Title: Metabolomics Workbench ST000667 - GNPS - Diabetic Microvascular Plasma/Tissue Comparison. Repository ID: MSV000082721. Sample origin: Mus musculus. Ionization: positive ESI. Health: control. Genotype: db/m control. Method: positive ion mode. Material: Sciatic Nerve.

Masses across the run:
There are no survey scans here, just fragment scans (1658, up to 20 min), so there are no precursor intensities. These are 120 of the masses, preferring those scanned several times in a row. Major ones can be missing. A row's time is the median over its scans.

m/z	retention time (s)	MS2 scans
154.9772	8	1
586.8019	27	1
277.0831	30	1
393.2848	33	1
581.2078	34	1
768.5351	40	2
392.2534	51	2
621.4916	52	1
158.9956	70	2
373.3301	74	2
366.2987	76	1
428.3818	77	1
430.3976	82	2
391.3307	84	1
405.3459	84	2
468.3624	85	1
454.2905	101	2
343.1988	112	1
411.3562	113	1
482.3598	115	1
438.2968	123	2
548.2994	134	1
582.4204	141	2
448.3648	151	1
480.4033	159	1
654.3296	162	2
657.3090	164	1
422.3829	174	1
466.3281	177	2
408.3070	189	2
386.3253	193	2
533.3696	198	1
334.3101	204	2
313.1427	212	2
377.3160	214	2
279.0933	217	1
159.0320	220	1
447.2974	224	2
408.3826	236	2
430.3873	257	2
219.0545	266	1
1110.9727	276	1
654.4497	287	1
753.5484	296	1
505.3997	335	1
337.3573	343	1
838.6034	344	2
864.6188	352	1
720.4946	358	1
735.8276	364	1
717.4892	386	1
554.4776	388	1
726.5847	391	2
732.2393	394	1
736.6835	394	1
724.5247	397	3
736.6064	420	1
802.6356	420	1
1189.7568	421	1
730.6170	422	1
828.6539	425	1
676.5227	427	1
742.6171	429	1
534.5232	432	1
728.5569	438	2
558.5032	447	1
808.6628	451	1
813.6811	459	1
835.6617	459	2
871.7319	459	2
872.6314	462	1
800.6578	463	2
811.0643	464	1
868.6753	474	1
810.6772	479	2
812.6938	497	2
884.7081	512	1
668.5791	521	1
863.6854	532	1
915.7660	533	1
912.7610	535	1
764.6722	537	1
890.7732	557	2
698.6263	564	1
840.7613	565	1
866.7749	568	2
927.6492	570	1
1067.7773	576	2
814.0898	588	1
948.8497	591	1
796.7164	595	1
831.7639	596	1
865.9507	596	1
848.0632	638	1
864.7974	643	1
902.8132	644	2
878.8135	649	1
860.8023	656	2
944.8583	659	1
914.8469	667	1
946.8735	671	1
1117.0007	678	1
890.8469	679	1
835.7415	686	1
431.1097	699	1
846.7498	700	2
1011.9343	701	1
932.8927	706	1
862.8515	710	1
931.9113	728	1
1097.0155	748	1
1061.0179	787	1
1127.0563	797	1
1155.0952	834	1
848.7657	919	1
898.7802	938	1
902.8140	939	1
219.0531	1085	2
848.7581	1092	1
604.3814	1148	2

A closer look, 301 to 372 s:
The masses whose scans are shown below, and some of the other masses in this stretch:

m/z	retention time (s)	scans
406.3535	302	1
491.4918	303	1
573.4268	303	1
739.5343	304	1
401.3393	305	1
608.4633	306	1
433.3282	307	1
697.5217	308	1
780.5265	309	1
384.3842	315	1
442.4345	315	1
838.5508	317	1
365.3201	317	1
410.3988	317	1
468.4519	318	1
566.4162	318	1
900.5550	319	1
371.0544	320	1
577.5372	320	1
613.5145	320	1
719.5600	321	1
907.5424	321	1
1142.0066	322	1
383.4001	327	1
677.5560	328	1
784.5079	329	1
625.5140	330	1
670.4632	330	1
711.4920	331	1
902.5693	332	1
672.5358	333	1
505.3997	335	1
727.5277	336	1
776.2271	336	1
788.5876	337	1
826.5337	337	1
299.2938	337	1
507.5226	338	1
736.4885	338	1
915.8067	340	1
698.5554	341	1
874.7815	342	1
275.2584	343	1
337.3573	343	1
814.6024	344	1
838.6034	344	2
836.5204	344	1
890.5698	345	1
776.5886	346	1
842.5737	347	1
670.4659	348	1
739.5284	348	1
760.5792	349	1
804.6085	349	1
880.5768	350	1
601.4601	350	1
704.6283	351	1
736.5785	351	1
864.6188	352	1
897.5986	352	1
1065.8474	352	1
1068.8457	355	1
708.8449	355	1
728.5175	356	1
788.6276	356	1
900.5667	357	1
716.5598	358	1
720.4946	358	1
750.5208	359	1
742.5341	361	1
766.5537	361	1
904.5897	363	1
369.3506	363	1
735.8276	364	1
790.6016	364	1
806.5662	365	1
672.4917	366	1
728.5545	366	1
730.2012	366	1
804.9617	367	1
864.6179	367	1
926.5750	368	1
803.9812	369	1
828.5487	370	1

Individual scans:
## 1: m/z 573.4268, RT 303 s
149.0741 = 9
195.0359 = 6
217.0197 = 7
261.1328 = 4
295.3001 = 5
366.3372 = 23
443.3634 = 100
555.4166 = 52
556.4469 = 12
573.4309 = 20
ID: Ion C31H61N2O5S+, likely [M+H]+ of C31H60N2O5S; structure open. Estimated probability 0.94. Likely class: Fatty Acyls.
Assigned peaks:
  149.0741 C5H13N2OS+
  295.3001 C20H39O+
  366.3372 C23H44NO2+
  443.3634 C28H47N2O2+
  555.4166 C31H59N2O4S+
  573.4309 C31H61N2O5S+ precursor
Ranked candidates for C31H60N2O5S [M+H]+:
  CCCCCCCCCCCCCCCCCCCC(=O)SCCNC(=O)CCNC(=O)C(O)C(C)(C)CO (in silico), p=0.21
  not listed, p=0.79

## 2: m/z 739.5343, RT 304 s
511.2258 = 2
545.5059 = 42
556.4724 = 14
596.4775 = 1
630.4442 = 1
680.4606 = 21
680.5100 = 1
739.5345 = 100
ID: Tentatively the lipid SM 34:2;O3 (C39H77N2O7P, [M+Na]+). Estimated probability 0.85.
Assigned peaks:
  680.4606 C36H68NNaO7P+
  739.5345 C39H77N2NaO7P+ precursor

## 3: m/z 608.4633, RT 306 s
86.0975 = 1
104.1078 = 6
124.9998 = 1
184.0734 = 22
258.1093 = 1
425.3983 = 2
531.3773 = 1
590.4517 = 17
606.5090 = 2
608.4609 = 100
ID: Fragments are those of a lysophosphatidylcholine. Mass fits LPC 24:0, C32H66NO7P, as [M+H]+. Branching and the place of the chain on the backbone are not determined.
Assigned peaks:
  104.1078 C5H14NO+
  124.9998 C2H6O4P+
  184.0734 C5H15NO4P+
  258.1093 C8H21NO6P+
  425.3983 C27H53O3+
  590.4517 C32H65NO6P+
  608.4609 C32H67NO7P+ precursor

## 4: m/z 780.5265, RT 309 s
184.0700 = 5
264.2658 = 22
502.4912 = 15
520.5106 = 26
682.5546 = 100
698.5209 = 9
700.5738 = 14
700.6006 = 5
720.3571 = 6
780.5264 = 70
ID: Losses from the precursor: SO3 to 700.5738, H3PO4 to 682.5546.

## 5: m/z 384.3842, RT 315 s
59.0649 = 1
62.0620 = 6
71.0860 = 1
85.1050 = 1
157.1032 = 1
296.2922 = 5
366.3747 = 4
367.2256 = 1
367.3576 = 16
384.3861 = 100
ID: [M+H]+ of C24H49NO2; a weak lead is NAE 22:0, CCCCCCCCCCCCCCCCCCCCCC(=O)NCCO or something close to it. Estimated probability 0.69.
Assigned peaks:
  71.0860 C5H11+
  366.3747 C24H48NO+
  367.3576 C24H47O2+
  384.3861 C24H50NO2+ precursor

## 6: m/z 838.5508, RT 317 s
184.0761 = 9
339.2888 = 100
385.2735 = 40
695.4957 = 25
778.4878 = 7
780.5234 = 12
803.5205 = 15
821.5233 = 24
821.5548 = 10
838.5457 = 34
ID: Ion formula probably C46H81NO10P+.
Assigned peaks:
  184.0761 C12H10NO+
  339.2888 C21H39O3+
  803.5205 C46H76O9P+
  821.5548 C46H80NO9P+•

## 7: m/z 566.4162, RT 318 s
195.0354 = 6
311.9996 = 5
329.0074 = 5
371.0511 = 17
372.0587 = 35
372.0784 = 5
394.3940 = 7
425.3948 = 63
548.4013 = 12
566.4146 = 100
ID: Level 3: LPE 24:0 | C29H60NO7P | [M+H]+.

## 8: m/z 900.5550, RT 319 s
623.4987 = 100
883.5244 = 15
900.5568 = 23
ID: Fragments are those of a phosphatidylinositol. Mass fits PI 38:6, C47H79O13P, as [M+NH4]+.

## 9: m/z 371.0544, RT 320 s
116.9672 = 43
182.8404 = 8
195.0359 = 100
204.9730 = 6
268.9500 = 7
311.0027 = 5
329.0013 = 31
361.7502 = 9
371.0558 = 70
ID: Likely metal adduct ion. This scan alone may not settle the call. Estimated probability 0.73.

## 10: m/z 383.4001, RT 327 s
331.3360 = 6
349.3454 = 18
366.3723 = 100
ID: Candidate ion formulas, none certain: C24H51N2O+ 0.73. If right, neutral C24H50N2O, [M+H]+.

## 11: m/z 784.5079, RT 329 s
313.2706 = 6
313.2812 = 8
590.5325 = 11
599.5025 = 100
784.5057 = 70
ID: [M+H]+ of PS 36:4, C42H74NO10P (rule-based lipid annotation). Sum composition; the individual chains are not resolved.
Assigned peaks:
  599.5025 C39H67O4+
  784.5057 C42H75NO10P+ precursor

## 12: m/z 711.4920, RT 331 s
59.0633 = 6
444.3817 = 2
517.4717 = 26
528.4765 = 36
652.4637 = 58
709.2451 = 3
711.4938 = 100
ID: Ion formula probably C42H67N2O7+. Another ion of the same compound would help confirm this. Estimated probability 0.83.
Assigned peaks:
  444.3817 C29H50NO2+
  517.4717 C33H61N2O2+
  528.4765 C35H62NO2+
  711.4938 C42H67N2O7+ precursor

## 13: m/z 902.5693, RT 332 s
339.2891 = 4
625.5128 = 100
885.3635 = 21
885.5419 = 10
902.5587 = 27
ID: Ion C47H85NO13P+, likely [M+NH4]+ of C47H81O13P; structure open. Estimated probability 0.98. Likely class: Glycerophospholipids.
Assigned peaks:
  339.2891 C21H39O3+

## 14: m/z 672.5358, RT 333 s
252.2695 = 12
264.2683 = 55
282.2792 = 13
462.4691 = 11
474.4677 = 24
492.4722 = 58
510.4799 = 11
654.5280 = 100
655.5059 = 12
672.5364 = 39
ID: [M+H]+ of HexCer 18:1;O2/14:0, C38H73NO8 (rule-based lipid annotation).
Assigned peaks:
  252.2695 C17H34N+
  264.2683 C18H34N+
  282.2792 C18H36NO+
  462.4691 C31H60NO+
  474.4677 C32H60NO+
  492.4722 C36H60+•
  510.4799 C36H62O+•
  654.5280 C38H72NO7+
  672.5364 C38H74NO8+ precursor

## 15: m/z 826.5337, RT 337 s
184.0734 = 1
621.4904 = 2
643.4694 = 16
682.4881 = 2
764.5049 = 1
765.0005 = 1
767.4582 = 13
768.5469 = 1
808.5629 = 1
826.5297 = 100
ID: Ion C46H78NNaO8P+, likely [M+Na]+ of C46H78NO8P; structure open. Estimated probability 0.97. Likely class: Glycerophospholipids.
Assigned peaks:
  767.4582 C43H69NaO8P+
  826.5297 C46H78NNaO8P+ precursor

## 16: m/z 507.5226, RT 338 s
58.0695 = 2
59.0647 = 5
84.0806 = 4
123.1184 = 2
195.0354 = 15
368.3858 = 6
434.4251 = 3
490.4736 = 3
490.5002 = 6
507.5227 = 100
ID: Ion C33H67N2O+, likely [M+H]+ of C33H66N2O; structure open.

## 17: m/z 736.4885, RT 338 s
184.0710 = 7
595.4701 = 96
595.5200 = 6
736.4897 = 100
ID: The ion is C41H71NO8P+.

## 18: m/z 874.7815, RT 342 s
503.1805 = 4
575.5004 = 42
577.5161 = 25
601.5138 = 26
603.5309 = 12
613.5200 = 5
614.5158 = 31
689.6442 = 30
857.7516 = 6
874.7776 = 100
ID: Lipid: TG 52:3 (C55H100O6, [M+NH4]+).
Assigned peaks:
  575.5004 C37H67O4+
  577.5161 C37H69O4+
  603.5309 C39H71O4+
  689.6442 C45H85O4+
  874.7776 C55H104NO6+ precursor

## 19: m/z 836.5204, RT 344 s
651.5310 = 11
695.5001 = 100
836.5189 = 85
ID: Ion formula probably C49H75NO8P+.

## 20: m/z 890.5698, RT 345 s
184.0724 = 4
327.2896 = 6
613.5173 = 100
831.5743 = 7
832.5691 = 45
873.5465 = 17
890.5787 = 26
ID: The ion is C46H85NO13P+. Estimated probability 0.98. Likely class: Glycerophospholipids.
Assigned peaks:
  327.2896 C20H39O3+
  613.5173 C40H69O4+
  831.5743 C45H84O11P+
  832.5691 C44H83NO11P+
  873.5465 C46H82O13P+
  890.5787 C46H85NO13P+ precursor

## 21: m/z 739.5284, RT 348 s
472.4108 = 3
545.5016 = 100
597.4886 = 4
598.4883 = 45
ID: Ion formula probably C40H76NaO10+. Another ion of the same compound would help confirm this.

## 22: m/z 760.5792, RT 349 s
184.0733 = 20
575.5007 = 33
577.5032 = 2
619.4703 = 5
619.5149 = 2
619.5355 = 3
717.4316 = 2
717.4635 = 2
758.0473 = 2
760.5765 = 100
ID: Fragments are those of a phosphatidylcholine. Mass fits PC 34:1, C42H82NO8P, as [M+H]+.
Assigned peaks:
  184.0733 C5H15NO4P+
  575.5007 C37H67O4+
  619.4703 C34H68O7P+
  760.5765 C42H83NO8P+ precursor

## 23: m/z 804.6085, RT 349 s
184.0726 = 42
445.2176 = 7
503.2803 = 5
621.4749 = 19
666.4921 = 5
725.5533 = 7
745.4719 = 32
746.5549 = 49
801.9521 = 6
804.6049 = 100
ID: Ion formula probably C44H87NO9P+.

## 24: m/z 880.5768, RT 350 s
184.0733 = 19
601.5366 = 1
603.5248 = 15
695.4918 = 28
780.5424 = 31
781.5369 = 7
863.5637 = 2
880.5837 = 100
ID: Fragments are those of a phosphatidylcholine. Mass fits PC 44:11, C52H82NO8P, as [M+H]+. Sum composition; the individual chains are not resolved.
Assigned peaks:
  184.0733 C5H15NO4P+
  863.5637 C52H80O8P+
  880.5837 C52H83NO8P+ precursor

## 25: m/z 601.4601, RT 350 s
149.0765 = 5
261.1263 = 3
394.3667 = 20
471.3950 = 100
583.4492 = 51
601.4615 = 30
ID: Ion C33H65N2O5S+, likely [M+H]+ of C33H64N2O5S; structure open. Estimated probability 0.99. Likely class: Fatty Acyls.
Assigned peaks:
  394.3667 C25H48NO2+
  583.4492 C33H63N2O4S+
  601.4615 C33H65N2O5S+ precursor
Ranked candidates for C33H64N2O5S [M+H]+:
  CCCCCCCCCCCCCCCCCCCCCC(=O)SCCNC(=O)CCNC(=O)C(O)C(C)(C)CO (in silico), p=0.19
  not listed, p=0.81

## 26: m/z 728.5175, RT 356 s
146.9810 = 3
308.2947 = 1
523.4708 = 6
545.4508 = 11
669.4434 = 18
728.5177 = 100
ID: Ion C38H76NNaO8P+, likely [M+Na]+ of C38H76NO8P; structure open. Estimated probability 0.75. Likely class: Glycerophospholipids.
Assigned peaks:
  146.9810 C2H5NaO4P+
  308.2947 C20H38NO+
  669.4434 C35H67NaO8P+
  728.5177 C38H76NNaO8P+ precursor

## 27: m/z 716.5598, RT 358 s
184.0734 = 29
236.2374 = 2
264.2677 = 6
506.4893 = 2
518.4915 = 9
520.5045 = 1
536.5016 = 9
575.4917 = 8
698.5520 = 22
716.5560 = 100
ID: Losses from the precursor: H2O to 698.5520, C6H12O6 to 536.5016. Candidate ion formulas, none certain: C38H79NNaO9+ 0.26.

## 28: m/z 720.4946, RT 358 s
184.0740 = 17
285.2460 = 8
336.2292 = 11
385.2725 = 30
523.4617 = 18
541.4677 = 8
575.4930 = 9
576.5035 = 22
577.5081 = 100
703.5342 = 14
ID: Ion formula probably C41H71NO7P+. This scan alone may not settle the call.

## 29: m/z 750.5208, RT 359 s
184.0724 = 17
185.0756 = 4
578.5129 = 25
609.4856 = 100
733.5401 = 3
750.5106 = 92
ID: Candidate ion formulas, none certain: C41H72N3O9+ 0.15.

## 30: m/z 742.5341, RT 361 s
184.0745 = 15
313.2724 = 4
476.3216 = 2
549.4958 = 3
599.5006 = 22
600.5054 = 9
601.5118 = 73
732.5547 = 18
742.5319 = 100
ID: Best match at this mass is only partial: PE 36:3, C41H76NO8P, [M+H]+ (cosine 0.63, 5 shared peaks).

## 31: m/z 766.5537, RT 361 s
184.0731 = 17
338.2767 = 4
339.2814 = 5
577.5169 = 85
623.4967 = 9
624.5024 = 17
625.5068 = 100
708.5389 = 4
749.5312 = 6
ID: [M+NH4]+ of PG 34:1, C40H77O10P (rule-based lipid annotation).
Assigned peaks:
  577.5169 C37H69O4+
  625.5068 C37H69O7+
  749.5312 C40H78O10P+

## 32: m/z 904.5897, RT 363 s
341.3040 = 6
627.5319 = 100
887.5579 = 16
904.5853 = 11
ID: Ion C47H87NO13P+, likely [M+NH4]+ of C47H83O13P; structure open. Estimated probability 0.99. Likely class: Glycerophospholipids.
Assigned peaks:
  341.3040 C21H41O3+
  627.5319 C41H71O4+
  904.5853 C47H87NO13P+ precursor

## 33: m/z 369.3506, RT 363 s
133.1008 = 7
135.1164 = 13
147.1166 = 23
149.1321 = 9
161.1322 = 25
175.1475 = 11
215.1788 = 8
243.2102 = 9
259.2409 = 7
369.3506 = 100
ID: The ion is C27H45+. Estimated probability 1.00. Likely class: Steroids and steroid derivatives.
Assigned peaks:
  133.1008 C10H13+
  135.1164 C10H15+
  147.1166 C11H15+
  149.1321 C11H17+
  161.1322 C12H17+
  175.1475 C13H19+
  215.1788 C16H23+
  243.2102 C18H27+
  259.2409 C19H31+
  369.3506 C27H45+ precursor

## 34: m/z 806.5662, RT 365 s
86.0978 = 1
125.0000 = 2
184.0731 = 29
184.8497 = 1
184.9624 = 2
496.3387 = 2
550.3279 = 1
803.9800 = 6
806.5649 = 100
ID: Level 3: PC 38:6 | C46H80NO8P | [M+H]+.
Assigned peaks:
  125.0000 C2H6O4P+
  184.0731 C5H15NO4P+
  496.3387 C24H51NO7P+
  806.5649 C46H81NO8P+ precursor

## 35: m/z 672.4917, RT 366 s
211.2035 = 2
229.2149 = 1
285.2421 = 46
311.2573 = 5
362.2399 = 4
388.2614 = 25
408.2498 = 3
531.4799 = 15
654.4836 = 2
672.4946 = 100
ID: Tentatively the lipid PE O-32:3 (C37H70NO7P, [M+H]+). Estimated probability 0.66.
Assigned peaks:
  285.2421 C17H33O3+
  311.2573 C19H35O3+
  388.2614 C20H39NO4P+
  408.2498 C19H39NO6P+
  531.4799 C35H63O3+
  654.4836 C37H69NO6P+
  672.4946 C37H71NO7P+ precursor

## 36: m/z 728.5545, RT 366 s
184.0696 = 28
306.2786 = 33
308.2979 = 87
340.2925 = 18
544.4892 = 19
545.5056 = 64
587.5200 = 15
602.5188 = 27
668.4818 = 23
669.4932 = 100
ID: Ion formula probably C41H79NO7P+.

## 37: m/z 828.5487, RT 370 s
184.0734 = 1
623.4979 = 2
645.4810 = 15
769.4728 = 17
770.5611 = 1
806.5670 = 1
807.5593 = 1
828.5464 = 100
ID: Ion C46H80NNaO8P+, likely [M+Na]+ of C46H80NO8P; structure open. Estimated probability 0.92. Likely class: Glycerophospholipids.
Assigned peaks:
  769.4728 C43H71NaO8P+
  828.5464 C46H80NNaO8P+ precursor

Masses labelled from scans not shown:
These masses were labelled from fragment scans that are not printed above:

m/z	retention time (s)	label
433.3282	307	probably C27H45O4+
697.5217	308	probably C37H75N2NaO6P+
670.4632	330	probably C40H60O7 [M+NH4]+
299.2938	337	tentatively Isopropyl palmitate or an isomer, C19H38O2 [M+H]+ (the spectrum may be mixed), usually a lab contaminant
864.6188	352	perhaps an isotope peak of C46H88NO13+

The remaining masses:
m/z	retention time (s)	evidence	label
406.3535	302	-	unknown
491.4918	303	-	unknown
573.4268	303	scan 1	probably C31H60N2O5S [M+H]+
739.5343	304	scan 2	tentatively SM 34:2;O3, C39H77N2O7P [M+Na]+
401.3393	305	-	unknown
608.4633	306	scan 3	LPC 24:0, C32H66NO7P [M+H]+
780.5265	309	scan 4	unknown
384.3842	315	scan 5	tentatively NAE 22:0 or an isomer, C24H49NO2 [M+H]+
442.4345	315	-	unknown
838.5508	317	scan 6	tentatively C46H81NO10P+
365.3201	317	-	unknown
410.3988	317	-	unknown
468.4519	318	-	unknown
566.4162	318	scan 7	LPE 24:0, C29H60NO7P [M+H]+
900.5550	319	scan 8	PI 38:6, C47H79O13P [M+NH4]+
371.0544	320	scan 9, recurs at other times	probably a metal adduct ion (perhaps background, or a peak's tail)
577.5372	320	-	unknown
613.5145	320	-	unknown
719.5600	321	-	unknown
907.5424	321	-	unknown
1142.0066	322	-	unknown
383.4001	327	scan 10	unknown
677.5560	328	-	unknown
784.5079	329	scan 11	PS 36:4, C42H74NO10P [M+H]+
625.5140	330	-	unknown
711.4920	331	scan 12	tentatively C42H67N2O7+
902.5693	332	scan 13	probably C47H81O13P [M+NH4]+
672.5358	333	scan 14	HexCer 18:1;O2/14:0, C38H73NO8 [M+H]+
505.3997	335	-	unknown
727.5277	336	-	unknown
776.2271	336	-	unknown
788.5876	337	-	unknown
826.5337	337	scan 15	probably C46H78NO8P [M+Na]+
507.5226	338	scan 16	probably C33H66N2O [M+H]+
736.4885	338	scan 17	probably C41H71NO8P+
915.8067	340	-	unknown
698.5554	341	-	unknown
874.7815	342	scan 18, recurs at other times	TG 52:3, C55H100O6 [M+NH4]+ (perhaps background, or a peak's tail)
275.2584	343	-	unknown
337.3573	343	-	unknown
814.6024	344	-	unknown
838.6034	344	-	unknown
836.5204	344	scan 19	tentatively C49H75NO8P+
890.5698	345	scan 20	C46H85NO13P+
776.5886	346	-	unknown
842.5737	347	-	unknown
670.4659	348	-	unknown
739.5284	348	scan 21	tentatively C40H76NaO10+
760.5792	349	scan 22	PC 34:1, C42H82NO8P [M+H]+
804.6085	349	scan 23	tentatively C44H87NO9P+
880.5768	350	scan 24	PC 44:11, C52H82NO8P [M+H]+
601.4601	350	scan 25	probably C33H64N2O5S [M+H]+
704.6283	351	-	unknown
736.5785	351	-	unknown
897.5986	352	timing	probably [M+NH4]+ of the molecule that gives 880.5768 (PC 44:11)
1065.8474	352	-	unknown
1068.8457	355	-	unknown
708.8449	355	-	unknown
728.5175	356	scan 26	probably C38H76NO8P [M+Na]+
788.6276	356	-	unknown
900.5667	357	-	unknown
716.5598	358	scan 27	unknown
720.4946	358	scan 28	tentatively C41H71NO7P+
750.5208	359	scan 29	unknown
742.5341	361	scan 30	unknown
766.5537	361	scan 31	PG 34:1 or its isomer BMP, C40H77O10P [M+NH4]+
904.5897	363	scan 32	probably C47H83O13P [M+NH4]+
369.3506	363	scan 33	C27H45+
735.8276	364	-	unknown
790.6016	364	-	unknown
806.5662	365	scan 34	PC 38:6, C46H80NO8P [M+H]+
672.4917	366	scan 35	tentatively PE O-32:3, C37H70NO7P [M+H]+
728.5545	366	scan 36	tentatively C41H79NO7P+
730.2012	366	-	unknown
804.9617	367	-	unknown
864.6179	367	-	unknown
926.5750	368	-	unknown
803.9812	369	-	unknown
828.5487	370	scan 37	probably C46H80NO8P [M+Na]+

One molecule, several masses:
- At 350 s, 2 masses probably come from one molecule, PC 44:11 (C52H82NO8P): 880.5768 [M+H]+ and 897.5986 [M+NH4]+.